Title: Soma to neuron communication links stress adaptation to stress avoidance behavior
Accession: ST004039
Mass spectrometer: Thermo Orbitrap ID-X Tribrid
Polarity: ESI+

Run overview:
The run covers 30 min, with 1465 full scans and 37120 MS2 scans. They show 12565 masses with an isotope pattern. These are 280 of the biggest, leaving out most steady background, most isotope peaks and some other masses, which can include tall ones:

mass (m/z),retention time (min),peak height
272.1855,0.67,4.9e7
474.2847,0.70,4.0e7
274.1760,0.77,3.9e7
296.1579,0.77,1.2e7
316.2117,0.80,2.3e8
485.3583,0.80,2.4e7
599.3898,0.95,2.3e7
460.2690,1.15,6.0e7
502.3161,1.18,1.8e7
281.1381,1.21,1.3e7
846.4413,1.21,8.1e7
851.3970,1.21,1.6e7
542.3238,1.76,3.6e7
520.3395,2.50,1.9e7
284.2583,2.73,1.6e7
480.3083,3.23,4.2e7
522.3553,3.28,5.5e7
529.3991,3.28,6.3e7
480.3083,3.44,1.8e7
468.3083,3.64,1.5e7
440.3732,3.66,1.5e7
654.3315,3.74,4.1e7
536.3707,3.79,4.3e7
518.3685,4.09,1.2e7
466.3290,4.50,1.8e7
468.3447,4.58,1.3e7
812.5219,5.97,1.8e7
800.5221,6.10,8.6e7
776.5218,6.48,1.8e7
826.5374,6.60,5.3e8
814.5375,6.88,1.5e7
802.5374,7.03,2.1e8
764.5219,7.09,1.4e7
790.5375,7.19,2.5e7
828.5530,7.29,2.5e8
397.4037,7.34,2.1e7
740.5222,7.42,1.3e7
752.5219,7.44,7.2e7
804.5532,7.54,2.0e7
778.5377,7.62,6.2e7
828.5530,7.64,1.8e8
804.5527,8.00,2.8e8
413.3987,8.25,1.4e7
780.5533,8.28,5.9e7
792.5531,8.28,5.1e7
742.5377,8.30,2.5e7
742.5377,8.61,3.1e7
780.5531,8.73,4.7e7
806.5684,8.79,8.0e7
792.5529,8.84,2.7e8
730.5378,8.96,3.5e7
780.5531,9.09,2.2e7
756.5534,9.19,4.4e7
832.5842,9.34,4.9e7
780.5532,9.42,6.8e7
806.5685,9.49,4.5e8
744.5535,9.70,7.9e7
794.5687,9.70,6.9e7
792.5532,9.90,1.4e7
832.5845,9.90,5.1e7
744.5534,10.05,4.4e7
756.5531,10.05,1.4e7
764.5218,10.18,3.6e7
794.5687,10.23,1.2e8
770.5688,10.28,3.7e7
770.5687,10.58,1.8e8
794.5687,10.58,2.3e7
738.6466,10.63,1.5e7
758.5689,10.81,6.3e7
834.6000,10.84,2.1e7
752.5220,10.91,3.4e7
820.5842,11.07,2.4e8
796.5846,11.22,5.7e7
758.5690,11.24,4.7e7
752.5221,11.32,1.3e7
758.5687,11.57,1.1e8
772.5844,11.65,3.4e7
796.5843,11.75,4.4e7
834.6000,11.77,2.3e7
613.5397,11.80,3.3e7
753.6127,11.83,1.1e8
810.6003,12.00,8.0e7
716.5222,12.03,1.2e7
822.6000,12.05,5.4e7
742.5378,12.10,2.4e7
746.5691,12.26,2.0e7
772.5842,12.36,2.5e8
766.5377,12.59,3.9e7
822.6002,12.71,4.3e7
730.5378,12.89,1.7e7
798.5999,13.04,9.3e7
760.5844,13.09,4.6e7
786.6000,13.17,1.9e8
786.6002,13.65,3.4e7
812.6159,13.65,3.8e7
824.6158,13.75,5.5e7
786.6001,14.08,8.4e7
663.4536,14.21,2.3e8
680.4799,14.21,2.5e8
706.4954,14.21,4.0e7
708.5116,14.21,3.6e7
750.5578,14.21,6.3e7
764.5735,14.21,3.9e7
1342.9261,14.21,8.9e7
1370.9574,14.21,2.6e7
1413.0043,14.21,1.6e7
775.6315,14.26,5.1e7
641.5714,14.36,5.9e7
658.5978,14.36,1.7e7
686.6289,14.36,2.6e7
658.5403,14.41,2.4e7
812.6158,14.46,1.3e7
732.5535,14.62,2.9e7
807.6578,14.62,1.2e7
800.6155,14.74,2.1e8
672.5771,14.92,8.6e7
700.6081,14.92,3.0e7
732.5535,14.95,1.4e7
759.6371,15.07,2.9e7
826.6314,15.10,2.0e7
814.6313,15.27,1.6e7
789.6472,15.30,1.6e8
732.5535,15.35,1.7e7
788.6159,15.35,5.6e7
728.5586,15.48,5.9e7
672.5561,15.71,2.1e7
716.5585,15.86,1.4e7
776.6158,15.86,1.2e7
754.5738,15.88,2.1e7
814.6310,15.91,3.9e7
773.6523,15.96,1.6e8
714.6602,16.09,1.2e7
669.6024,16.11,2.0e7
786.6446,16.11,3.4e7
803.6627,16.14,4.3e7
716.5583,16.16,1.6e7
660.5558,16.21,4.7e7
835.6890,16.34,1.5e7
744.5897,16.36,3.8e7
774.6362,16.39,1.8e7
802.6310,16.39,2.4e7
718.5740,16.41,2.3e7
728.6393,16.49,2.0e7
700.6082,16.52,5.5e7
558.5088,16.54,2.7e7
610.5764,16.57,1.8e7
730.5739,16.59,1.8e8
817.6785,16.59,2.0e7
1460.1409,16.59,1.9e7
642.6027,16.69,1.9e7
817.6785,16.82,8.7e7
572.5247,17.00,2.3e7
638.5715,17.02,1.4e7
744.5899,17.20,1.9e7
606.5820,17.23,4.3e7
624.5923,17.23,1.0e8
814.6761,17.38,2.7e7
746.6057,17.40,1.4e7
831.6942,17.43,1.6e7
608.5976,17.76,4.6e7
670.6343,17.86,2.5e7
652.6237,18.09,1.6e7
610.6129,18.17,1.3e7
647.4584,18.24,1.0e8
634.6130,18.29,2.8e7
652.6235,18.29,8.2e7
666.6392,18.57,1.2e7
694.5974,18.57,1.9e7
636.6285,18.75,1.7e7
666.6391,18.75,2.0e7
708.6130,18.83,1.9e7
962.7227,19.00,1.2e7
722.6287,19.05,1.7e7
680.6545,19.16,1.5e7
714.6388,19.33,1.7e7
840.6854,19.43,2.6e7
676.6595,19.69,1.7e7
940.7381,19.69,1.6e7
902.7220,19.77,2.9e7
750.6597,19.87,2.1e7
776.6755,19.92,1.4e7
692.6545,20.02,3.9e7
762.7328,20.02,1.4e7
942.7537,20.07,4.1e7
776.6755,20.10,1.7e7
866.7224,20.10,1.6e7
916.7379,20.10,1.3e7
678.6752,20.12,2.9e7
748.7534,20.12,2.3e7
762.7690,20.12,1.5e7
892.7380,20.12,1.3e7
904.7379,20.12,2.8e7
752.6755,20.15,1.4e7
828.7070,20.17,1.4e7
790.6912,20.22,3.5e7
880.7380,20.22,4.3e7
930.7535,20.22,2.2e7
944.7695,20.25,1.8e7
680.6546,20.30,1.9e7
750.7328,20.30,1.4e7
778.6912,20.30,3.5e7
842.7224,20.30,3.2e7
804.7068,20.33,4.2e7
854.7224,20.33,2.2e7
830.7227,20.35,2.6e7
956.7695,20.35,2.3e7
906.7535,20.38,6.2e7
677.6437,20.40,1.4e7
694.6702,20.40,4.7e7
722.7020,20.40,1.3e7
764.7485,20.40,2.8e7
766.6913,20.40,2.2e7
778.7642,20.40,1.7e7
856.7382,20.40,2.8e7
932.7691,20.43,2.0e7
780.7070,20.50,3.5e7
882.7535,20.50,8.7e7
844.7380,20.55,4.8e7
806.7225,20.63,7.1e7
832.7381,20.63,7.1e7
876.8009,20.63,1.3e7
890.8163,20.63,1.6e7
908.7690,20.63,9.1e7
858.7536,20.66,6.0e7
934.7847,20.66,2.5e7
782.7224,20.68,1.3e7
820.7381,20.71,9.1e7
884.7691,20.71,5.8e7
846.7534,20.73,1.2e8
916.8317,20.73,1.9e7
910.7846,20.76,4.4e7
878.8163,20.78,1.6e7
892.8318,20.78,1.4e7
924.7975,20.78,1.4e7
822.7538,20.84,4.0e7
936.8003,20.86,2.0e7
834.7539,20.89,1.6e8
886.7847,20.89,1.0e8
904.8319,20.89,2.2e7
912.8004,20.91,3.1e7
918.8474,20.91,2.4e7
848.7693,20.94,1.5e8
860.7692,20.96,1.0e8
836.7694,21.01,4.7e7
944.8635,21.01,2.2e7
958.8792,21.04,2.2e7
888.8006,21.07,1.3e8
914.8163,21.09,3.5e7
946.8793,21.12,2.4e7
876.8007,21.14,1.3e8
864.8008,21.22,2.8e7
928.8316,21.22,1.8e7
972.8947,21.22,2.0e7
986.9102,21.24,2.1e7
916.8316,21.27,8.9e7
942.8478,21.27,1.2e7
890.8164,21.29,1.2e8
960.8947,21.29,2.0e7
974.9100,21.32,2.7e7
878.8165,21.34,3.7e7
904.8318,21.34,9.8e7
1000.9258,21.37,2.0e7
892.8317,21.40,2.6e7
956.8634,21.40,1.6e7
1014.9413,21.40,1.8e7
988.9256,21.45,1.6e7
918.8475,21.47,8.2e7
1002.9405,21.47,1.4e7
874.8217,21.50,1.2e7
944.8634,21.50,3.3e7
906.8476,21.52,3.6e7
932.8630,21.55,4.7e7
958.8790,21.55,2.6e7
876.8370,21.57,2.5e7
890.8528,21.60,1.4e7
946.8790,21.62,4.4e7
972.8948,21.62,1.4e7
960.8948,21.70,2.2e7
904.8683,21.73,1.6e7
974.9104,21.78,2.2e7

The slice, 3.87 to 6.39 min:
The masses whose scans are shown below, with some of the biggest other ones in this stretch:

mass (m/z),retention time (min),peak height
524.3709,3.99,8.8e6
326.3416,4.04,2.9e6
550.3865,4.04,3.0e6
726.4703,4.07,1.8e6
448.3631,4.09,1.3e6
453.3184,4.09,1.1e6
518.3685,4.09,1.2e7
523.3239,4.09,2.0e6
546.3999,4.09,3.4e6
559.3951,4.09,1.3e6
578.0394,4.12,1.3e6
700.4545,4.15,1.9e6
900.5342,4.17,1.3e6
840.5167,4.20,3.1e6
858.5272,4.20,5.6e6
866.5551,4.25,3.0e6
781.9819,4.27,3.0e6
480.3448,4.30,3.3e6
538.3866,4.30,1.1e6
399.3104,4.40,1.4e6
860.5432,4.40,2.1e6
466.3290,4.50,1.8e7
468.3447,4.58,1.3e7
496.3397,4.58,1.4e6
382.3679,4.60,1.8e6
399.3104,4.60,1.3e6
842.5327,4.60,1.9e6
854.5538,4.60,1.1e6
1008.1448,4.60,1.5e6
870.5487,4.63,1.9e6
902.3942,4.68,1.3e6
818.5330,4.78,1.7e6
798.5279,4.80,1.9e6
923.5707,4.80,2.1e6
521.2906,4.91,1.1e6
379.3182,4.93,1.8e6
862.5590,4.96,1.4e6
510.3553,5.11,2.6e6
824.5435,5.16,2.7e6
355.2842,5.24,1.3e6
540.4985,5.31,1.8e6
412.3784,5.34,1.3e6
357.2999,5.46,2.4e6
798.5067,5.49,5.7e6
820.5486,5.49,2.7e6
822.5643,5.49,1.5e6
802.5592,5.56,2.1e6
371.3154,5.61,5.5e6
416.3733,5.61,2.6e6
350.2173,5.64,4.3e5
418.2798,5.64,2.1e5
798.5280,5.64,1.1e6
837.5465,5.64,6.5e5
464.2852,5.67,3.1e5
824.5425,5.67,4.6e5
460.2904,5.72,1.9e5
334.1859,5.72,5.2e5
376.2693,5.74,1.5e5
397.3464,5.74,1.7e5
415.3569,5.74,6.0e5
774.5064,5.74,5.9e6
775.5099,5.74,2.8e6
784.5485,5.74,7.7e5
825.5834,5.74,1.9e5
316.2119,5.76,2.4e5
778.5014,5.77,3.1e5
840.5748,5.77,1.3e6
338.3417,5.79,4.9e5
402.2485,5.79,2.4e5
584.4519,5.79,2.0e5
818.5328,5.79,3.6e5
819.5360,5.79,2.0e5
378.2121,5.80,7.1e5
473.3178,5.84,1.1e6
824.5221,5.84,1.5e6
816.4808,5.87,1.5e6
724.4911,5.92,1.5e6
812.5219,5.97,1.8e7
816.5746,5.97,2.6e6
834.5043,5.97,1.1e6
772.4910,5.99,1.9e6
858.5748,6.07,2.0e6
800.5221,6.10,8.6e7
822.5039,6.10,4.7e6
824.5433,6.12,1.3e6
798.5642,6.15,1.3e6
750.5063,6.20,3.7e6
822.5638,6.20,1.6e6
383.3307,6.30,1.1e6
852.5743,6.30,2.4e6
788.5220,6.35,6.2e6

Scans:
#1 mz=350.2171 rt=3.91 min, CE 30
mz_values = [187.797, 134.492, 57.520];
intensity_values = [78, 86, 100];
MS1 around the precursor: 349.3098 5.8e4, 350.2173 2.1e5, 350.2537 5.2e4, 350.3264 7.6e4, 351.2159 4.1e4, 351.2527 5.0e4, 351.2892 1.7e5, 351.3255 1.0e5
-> Best ion formula, uncertain: C16H32NO7+. A better scan would help confirm this. Some main peaks are unassigned, so the spectrum may be mixed.

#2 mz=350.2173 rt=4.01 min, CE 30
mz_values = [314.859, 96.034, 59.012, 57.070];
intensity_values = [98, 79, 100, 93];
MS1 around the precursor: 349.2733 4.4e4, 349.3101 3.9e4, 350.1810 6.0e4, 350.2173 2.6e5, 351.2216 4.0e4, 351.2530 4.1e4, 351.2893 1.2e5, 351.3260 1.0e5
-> Best ion formula, uncertain: C16H32NO7+. A better scan would help confirm this. (p = 0.88).
Peak formulas, by exact mass: 57.070: C4H9+ | 59.012: C2H3O2+

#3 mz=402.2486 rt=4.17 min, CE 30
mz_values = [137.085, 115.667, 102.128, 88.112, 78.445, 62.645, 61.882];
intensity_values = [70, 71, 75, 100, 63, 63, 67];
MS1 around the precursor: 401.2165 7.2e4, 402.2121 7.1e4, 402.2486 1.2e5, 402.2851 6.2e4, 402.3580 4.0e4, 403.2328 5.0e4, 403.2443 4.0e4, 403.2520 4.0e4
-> Best ion formula, uncertain: C20H36NO7+. A better scan would help confirm this. Some main peaks are unassigned, so the spectrum may be mixed. The spectrum may be mixed.

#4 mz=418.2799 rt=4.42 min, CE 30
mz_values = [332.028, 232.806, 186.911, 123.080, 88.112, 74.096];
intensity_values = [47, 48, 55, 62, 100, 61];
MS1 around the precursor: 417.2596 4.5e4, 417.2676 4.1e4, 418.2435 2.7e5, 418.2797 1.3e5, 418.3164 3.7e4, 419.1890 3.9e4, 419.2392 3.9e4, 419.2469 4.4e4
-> Composition C21H40NO7+; not identified further. A better scan would help confirm this. (p = 0.90) The spectrum may be mixed.
Peak formulas, by exact mass: 74.096: C4H12N+ | 88.112: C5H14N+ | 123.080: C8H11O+

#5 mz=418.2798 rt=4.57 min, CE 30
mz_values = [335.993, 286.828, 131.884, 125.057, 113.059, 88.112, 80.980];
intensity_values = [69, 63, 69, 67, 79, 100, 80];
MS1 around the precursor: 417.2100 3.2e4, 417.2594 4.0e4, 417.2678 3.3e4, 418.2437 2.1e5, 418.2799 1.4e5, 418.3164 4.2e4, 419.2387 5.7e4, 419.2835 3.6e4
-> Best ion formula, uncertain: C21H40NO7+. A better scan would help confirm this. Some main peaks are unassigned, so the spectrum may be mixed. The spectrum may be mixed.

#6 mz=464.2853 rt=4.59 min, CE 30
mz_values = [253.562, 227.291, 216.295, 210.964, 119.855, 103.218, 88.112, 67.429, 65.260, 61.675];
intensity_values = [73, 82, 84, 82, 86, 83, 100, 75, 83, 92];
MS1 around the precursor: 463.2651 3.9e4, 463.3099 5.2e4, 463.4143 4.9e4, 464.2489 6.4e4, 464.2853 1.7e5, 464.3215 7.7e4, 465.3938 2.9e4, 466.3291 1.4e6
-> Best ion formula, uncertain: C22H42NO9+. This ion alone may not settle the call. Some main peaks are unassigned, so the spectrum may be mixed. The spectrum may be mixed.

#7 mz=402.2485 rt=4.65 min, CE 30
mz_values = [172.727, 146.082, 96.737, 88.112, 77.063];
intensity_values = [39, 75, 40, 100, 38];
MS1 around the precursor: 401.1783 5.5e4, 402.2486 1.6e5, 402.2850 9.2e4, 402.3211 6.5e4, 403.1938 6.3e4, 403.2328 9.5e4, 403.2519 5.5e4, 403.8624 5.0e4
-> Best ion formula, uncertain: C20H36NO7+. This ion alone may not settle the call. (p = 0.81) The spectrum may be mixed.
Peak formulas, by exact mass: 88.112: C5H14N+ | 146.082: C6H12NO3+

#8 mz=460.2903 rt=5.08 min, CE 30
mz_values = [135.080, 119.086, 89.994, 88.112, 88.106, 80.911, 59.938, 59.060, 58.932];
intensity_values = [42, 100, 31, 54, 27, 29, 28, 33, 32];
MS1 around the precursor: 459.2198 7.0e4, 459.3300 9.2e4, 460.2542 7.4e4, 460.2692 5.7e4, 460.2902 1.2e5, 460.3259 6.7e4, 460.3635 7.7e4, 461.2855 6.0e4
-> Best ion formula, uncertain: C23H42NO8+. The call may need more than this one scan. (p = 0.62) The spectrum may be mixed.
Peak formulas, by exact mass: 119.086: C9H11+ | 135.080: C9H11O+

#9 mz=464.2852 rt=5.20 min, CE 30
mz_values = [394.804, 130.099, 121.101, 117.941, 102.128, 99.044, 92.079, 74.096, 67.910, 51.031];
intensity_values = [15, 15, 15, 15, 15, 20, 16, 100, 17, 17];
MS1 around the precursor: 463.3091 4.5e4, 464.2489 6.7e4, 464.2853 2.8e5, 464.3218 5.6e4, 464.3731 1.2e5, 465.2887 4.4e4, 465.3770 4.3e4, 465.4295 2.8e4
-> Best ion formula, uncertain: C22H42NO9+. This ion alone may not settle the call. (p = 0.73).
Peak formulas, by exact mass: 74.096: C4H12N+ | 99.044: C5H7O2+ | 102.128: C6H16N+ | 121.101: C9H13+

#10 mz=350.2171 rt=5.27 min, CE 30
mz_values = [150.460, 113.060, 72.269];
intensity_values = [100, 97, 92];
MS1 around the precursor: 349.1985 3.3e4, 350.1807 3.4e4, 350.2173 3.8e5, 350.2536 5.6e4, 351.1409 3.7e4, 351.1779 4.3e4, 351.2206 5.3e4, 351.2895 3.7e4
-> Best ion formula, uncertain: C16H32NO7+. This ion alone may not settle the call. Some main peaks are unassigned, so the spectrum may be mixed.

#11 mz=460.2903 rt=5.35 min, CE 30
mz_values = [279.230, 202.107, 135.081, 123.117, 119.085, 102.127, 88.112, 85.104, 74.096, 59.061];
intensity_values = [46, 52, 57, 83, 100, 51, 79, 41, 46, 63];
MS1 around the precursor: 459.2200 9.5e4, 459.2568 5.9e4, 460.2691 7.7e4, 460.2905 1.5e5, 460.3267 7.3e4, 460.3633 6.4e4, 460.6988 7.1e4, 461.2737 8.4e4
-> Best ion formula, uncertain: C23H42NO8+. The call may need more than this one scan. (p = 0.75) The spectrum may be mixed.
Peak formulas, by exact mass: 119.085: C9H11+ | 123.117: C9H15+ | 135.081: C9H11O+ | 202.107: C9H16NO4+

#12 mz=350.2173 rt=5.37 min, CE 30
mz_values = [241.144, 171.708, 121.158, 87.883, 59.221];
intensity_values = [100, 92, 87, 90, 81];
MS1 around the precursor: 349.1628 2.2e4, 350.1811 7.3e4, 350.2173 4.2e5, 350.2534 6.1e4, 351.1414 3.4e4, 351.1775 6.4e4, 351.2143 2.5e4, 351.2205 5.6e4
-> Best ion formula, uncertain: C16H32NO7+. This ion alone may not settle the call. Some main peaks are unassigned, so the spectrum may be mixed.

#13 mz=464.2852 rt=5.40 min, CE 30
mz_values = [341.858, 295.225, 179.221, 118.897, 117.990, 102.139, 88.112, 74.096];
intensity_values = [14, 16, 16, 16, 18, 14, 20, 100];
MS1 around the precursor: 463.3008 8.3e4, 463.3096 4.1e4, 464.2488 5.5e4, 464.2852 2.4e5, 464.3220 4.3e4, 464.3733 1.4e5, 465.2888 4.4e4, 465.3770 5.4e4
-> Best ion formula, uncertain: C22H42NO9+. This ion alone may not settle the call. (p = 0.76).
Peak formulas, by exact mass: 74.096: C4H12N+ | 88.112: C5H14N+ | 295.225: C18H31O3+ (C4H11NO6 lost)

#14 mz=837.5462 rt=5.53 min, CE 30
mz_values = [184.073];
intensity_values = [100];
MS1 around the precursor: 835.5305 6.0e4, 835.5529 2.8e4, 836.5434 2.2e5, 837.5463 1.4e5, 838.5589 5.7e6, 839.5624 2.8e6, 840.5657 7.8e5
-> Tentatively the lipid PC 38:7;O2 (C46H78NO10P, [M+H]+). The selected precursor is its M+1 isotope peak. (p = 0.67)

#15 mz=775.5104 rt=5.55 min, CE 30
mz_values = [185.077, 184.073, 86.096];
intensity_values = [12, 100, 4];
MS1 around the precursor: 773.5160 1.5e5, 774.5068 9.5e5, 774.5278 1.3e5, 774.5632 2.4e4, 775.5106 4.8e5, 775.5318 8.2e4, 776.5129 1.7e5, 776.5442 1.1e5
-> Best ion formula, uncertain: C44H73NO8P+. (p = 0.82) Class: Glycerophospholipids. The selected precursor is its M+1 isotope peak.

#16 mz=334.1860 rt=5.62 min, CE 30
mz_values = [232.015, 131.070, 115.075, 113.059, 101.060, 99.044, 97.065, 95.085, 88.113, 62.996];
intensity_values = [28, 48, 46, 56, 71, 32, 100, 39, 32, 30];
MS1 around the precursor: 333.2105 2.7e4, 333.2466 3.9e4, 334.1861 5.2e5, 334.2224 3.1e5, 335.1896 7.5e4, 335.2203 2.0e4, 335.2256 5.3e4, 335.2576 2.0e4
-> Composition C15H28NO7+; not identified further. (p = 0.97).
Peak formulas, by exact mass: 95.085: C7H11+ | 97.065: C6H9O+ | 99.044: C5H7O2+ | 101.060: C5H9O2+ | 113.059: C6H9O2+ | 115.075: C6H11O2+ | 131.070: C6H11O3+

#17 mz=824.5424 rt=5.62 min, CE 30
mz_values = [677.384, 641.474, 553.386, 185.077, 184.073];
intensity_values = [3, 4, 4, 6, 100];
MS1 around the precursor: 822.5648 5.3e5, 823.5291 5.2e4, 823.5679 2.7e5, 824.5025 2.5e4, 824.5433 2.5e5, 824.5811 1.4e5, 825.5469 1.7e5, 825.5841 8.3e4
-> Composition C45H79NO10P+; not identified further. (p = 1.00).
Peak formulas, by exact mass: 184.073: C5H15NO4P+ | 641.474: C33H70O9P+ (C12H9NO lost)

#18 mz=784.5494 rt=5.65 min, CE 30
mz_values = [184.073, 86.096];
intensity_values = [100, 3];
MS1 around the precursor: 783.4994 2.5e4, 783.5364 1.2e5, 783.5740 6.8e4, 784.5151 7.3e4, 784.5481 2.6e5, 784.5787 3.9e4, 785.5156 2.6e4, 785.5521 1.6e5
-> Best ion formula, uncertain: C43H79NO9P+.
Peak formulas, by exact mass: 184.073: C5H15NO4P+

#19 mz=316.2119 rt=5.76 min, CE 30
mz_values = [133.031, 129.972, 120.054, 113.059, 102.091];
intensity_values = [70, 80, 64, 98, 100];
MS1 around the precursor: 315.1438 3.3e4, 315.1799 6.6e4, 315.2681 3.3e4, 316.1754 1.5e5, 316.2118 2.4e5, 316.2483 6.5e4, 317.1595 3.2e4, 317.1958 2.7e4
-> Best ion formula, uncertain: C16H30NO5+. Some main peaks are unassigned, so the spectrum may be mixed.

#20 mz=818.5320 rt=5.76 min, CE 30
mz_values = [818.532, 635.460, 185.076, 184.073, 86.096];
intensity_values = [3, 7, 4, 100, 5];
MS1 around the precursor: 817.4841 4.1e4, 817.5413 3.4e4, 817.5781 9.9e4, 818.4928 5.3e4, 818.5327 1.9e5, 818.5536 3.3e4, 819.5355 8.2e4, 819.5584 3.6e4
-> Best ion formula, uncertain: C44H78NNaO9P+. This ion alone may not settle the call. (p = 0.78).
Peak formulas, by exact mass: 86.096: C5H12N+ | 635.460: C32H69NaO8P+ (C12H9NO lost) | 818.532: C44H78NNaO9P+ (precursor)

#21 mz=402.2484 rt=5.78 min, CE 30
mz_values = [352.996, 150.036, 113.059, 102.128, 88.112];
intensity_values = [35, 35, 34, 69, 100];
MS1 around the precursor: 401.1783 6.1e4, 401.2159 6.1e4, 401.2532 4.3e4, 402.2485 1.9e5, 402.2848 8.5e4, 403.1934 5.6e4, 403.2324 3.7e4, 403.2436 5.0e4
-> Best ion formula, uncertain: C20H36NO7+. A better scan would help confirm this. (p = 0.71) The spectrum may be mixed.
Peak formulas, by exact mass: 88.112: C5H14N+ | 102.128: C6H16N+ | 113.059: C6H9O2+

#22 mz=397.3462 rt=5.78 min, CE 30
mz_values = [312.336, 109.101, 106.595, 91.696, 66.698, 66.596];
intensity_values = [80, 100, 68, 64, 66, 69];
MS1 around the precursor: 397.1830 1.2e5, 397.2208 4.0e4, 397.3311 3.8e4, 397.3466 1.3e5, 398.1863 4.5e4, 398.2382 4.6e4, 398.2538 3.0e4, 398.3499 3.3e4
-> Best ion formula, uncertain: C28H45O+. This ion alone may not settle the call. Some main peaks are unassigned, so the spectrum may be mixed. The spectrum may be mixed.

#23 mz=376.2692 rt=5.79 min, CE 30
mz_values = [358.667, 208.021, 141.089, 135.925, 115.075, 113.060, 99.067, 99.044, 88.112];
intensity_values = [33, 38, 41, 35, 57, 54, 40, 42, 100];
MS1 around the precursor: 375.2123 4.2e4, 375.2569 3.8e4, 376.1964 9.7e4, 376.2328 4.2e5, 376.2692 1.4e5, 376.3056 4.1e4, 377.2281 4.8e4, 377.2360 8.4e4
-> Best ion formula, uncertain: C19H38NO6+. A better scan would help confirm this. (p = 0.90) The spectrum may be mixed.
Peak formulas, by exact mass: 88.112: C5H14N+ | 99.044: C5H7O2+ | 113.060: C6H9O2+ | 115.075: C6H11O2+

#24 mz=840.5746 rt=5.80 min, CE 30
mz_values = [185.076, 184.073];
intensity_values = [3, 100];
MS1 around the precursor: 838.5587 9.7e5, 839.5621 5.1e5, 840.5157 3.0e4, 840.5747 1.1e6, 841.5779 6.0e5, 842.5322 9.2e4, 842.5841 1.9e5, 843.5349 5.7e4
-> Best ion formula, uncertain: C46H83NO10P+. (p = 0.81).
Chance of each structure for C46H83NO10P [M+H]+: CCCCCC=CCC1OC1CCCCCCCC(=O)OC(COC(=O)CCCCCCCCCCc1oc(CCC)c(C)c1C)COP(=O)(O)OCC[N+](C)(C)C 0.04 | CCCCCC=CCC1OC1CCCCCCCC(=O)OC(COC(=O)CCCCCCCCc1oc(CCCCC)c(C)c1C)COP(=O)(O)OCC[N+](C)(C)C 0.04 | CCCCCC=CCC1OC1CCCCCCCC(=O)OCC(COP(=O)(O)OCC[N+](C)(C)C)OC(=O)CCCCCCCCCCc1oc(CCC)c(C)c1C 0.04 | CCCCCC1OC1CC=CCCCCCCCC(=O)OCC(COP(=O)(O)OCC[N+](C)(C)C)OC(=O)CCCCCCCCCCc1oc(CCC)c(C)c1C 0.03 | other 0.85
Peak formulas, by exact mass: 184.073: C5H15NO4P+

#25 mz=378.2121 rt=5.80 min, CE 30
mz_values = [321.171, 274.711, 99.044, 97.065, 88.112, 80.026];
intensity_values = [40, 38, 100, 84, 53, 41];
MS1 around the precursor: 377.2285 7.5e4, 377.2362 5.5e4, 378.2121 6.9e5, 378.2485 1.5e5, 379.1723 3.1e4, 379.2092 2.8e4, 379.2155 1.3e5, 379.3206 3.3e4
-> Composition C17H32NO8+; not identified further. A better scan would help confirm this. (p = 0.96).
Peak formulas, by exact mass: 80.026: C5H4O+• | 97.065: C6H9O+ | 99.044: C5H7O2+

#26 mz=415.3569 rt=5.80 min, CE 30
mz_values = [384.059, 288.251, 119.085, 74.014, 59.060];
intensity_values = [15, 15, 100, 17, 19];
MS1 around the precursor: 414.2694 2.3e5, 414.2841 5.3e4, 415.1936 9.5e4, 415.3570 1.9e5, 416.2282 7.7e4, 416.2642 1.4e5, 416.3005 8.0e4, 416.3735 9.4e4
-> Best ion formula, uncertain: C28H47O2+. (p = 0.64) The spectrum may be mixed.
Peak formulas, by exact mass: 119.085: C9H11+

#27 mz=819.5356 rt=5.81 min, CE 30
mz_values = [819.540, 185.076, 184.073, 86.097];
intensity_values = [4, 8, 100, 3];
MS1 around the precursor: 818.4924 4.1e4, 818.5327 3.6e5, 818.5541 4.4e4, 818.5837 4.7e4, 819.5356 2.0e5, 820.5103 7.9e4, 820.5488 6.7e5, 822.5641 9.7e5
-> Probably PC 38:8;O, C46H76NO9P, as [M+H]+. The selected precursor is its M+1 isotope peak. (p = 0.88)

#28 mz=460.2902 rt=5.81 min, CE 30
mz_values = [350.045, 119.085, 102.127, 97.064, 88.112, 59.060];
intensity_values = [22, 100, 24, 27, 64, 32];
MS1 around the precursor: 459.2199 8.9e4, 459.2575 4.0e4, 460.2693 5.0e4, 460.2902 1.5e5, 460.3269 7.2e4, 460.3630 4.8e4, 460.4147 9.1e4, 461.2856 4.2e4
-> Low-mass fragments fit 119.085 C9H11+, 102.127 C6H16N+, 97.064 C6H9O+, 88.112 C5H14N+, 59.060 C2H7N2+. The spectrum may be mixed.

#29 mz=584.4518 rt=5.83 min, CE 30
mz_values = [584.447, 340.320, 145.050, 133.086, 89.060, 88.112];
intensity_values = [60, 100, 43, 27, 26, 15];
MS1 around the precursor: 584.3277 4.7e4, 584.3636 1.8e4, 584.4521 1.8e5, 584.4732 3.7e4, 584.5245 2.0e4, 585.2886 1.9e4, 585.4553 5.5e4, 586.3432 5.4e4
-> Low-mass fragments fit 133.086 C6H13O3+, 89.060 C4H9O2+, 88.112 C5H14N+. Commonly read as 133.086 (polyethylene glycol unit), 89.060 (polyethylene glycol unit), though other structures fit.

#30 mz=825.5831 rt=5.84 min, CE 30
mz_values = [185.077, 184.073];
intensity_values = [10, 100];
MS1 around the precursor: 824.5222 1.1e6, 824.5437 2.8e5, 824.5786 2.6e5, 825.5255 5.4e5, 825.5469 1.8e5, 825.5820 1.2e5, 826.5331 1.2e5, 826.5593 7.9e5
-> Probably PC 38:5;O, C46H82NO9P, as [M+H]+. The selected precursor is its M+1 isotope peak. (p = 0.77) The spectrum may be mixed.

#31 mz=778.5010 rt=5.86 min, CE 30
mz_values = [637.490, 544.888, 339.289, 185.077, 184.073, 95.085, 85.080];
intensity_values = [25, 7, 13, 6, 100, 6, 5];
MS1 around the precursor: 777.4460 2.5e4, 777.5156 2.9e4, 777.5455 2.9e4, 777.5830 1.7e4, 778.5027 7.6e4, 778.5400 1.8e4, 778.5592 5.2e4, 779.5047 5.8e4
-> Best ion formula, uncertain: C43H73NO9P+. (p = 0.59).
Peak formulas, by exact mass: 95.085: C7H11+ | 184.073: C5H15NO4P+ | 339.289: C21H39O3+

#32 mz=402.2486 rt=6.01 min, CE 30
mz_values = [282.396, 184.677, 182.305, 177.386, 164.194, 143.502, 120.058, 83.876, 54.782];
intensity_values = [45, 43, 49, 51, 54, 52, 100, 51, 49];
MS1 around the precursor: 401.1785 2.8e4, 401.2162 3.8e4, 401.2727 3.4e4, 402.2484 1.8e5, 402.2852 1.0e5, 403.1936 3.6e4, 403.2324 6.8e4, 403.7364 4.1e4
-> Best ion formula, uncertain: C20H36NO7+. This ion alone may not settle the call. Some main peaks are unassigned, so the spectrum may be mixed.

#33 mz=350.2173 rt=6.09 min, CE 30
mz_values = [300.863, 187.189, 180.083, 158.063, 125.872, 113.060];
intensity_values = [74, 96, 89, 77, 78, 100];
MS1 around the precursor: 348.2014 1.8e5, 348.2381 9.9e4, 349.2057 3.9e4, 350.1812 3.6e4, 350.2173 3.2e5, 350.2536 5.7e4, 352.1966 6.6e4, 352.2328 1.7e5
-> Composition C16H32NO7+; not identified further. A better scan would help confirm this. Some main peaks are unassigned, so the spectrum may be mixed.

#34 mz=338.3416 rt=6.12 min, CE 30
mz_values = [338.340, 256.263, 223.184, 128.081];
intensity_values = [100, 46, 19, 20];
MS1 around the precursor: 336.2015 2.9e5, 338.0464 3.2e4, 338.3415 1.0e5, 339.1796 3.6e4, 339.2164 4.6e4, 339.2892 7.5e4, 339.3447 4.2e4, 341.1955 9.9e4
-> Composition C22H44NO+; not identified further. (p = 0.92).
Chance of each structure for C22H43NO [M+H]+: N-cyclohexylhexadecanamide, CCCCCCCCCCCCCCCC(=O)NC1CCCCC1 0.15 | other 0.85
Peak formulas, by exact mass: 256.263: C16H34NO+ (C6H10 lost) | 338.340: C22H44NO+ (precursor)

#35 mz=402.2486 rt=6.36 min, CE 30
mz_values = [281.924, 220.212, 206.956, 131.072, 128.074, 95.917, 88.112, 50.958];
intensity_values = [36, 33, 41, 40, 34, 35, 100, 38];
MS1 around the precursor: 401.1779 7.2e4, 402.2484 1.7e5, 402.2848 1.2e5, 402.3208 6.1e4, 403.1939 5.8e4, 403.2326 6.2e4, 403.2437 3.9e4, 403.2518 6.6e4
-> Best ion formula, uncertain: C20H36NO7+. This ion alone may not settle the call. Some main peaks are unassigned, so the spectrum may be mixed. The spectrum may be mixed.

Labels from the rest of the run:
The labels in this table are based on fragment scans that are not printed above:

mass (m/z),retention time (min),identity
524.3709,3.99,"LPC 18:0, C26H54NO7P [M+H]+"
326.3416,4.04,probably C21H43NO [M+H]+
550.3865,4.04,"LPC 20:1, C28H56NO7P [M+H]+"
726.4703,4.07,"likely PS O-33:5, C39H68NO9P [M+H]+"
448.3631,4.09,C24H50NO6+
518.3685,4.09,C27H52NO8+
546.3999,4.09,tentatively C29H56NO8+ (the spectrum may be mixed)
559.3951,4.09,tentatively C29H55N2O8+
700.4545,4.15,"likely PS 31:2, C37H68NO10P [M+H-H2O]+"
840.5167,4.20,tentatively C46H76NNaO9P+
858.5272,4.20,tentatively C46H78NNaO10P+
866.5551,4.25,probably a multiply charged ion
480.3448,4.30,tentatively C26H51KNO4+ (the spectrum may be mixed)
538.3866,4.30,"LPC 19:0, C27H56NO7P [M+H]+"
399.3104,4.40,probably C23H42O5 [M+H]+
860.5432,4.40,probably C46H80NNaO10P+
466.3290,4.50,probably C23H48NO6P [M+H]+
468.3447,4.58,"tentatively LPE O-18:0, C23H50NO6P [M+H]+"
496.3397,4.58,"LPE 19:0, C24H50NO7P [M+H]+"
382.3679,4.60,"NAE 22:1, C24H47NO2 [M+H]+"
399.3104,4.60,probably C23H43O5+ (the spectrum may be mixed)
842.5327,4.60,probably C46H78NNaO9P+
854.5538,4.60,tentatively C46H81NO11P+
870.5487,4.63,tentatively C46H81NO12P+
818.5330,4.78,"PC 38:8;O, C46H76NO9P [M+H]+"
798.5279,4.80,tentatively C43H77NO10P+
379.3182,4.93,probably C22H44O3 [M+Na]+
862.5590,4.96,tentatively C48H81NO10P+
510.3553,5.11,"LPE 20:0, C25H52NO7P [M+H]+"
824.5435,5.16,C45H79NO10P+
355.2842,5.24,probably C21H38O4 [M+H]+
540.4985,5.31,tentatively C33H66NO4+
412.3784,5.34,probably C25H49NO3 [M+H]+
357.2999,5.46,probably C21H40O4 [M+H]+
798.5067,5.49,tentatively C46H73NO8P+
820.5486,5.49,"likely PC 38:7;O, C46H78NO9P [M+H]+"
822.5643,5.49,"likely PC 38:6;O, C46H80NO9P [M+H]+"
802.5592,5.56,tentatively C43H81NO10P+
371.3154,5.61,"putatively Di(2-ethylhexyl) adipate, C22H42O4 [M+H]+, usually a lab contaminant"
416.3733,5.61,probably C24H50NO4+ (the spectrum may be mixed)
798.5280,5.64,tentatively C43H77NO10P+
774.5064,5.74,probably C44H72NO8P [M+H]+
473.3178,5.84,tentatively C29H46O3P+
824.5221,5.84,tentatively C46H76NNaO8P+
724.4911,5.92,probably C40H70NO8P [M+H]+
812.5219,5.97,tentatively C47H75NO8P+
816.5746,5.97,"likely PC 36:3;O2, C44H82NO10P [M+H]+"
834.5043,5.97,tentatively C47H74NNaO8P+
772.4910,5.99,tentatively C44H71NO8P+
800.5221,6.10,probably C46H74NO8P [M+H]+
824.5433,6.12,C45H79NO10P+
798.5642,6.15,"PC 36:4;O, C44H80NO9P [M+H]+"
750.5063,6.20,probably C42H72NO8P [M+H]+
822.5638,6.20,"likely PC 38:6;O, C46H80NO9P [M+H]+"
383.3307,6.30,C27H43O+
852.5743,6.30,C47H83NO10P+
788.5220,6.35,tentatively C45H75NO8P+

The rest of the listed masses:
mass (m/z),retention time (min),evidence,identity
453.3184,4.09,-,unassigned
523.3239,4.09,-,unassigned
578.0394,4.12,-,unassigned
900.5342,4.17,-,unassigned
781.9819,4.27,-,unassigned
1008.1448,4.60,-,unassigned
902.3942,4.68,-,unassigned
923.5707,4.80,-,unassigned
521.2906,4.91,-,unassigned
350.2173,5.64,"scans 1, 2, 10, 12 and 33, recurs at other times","tentatively C16H32NO7+ (the spectrum may be mixed) (perhaps background, or a peak's tail)"
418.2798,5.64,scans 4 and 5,probably C21H40NO7+ (the spectrum may be mixed)
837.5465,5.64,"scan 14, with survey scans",probably an isotope peak of 836.5430
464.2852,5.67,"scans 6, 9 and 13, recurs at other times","tentatively C22H42NO9+ (the spectrum may be mixed) (perhaps background, or a peak's tail)"
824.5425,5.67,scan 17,C45H79NO10P+
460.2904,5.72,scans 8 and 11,tentatively C23H42NO8+ (the spectrum may be mixed)
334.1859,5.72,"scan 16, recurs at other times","C15H28NO7+ (perhaps background, or a peak's tail)"
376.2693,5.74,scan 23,tentatively C19H38NO6+ (the spectrum may be mixed)
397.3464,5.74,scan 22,tentatively C28H45O+ (the spectrum may be mixed)
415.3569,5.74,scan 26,tentatively C28H47O2+ (the spectrum may be mixed)
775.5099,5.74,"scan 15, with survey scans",probably an isotope peak of 774.5064
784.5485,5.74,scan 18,tentatively C43H79NO9P+
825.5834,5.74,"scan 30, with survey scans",probably an isotope peak of 824.5786
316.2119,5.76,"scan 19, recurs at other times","tentatively C16H30NO5+ (the spectrum may be mixed) (perhaps background, or a peak's tail)"
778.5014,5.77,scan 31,tentatively C43H73NO9P+
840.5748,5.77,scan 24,tentatively C46H83NO10P+
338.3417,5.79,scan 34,C22H44NO+
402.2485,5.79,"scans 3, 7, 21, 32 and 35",tentatively C20H36NO7+ (the spectrum may be mixed)
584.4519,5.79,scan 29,unassigned
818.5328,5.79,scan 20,tentatively C44H78NNaO9P+
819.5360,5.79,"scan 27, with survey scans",probably an isotope peak of 818.5328
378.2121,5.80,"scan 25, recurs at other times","probably C17H32NO8+ (perhaps background, or a peak's tail)"
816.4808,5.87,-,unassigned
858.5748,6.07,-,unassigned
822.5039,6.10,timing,probably [M+Na]+ of the molecule that gives 800.5221 (C46H74NO8P)

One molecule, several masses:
- At 6.10 min, 2 masses probably come from one molecule, C46H74NO8P: 800.5221 [M+H]+ and 822.5039 [M+Na]+.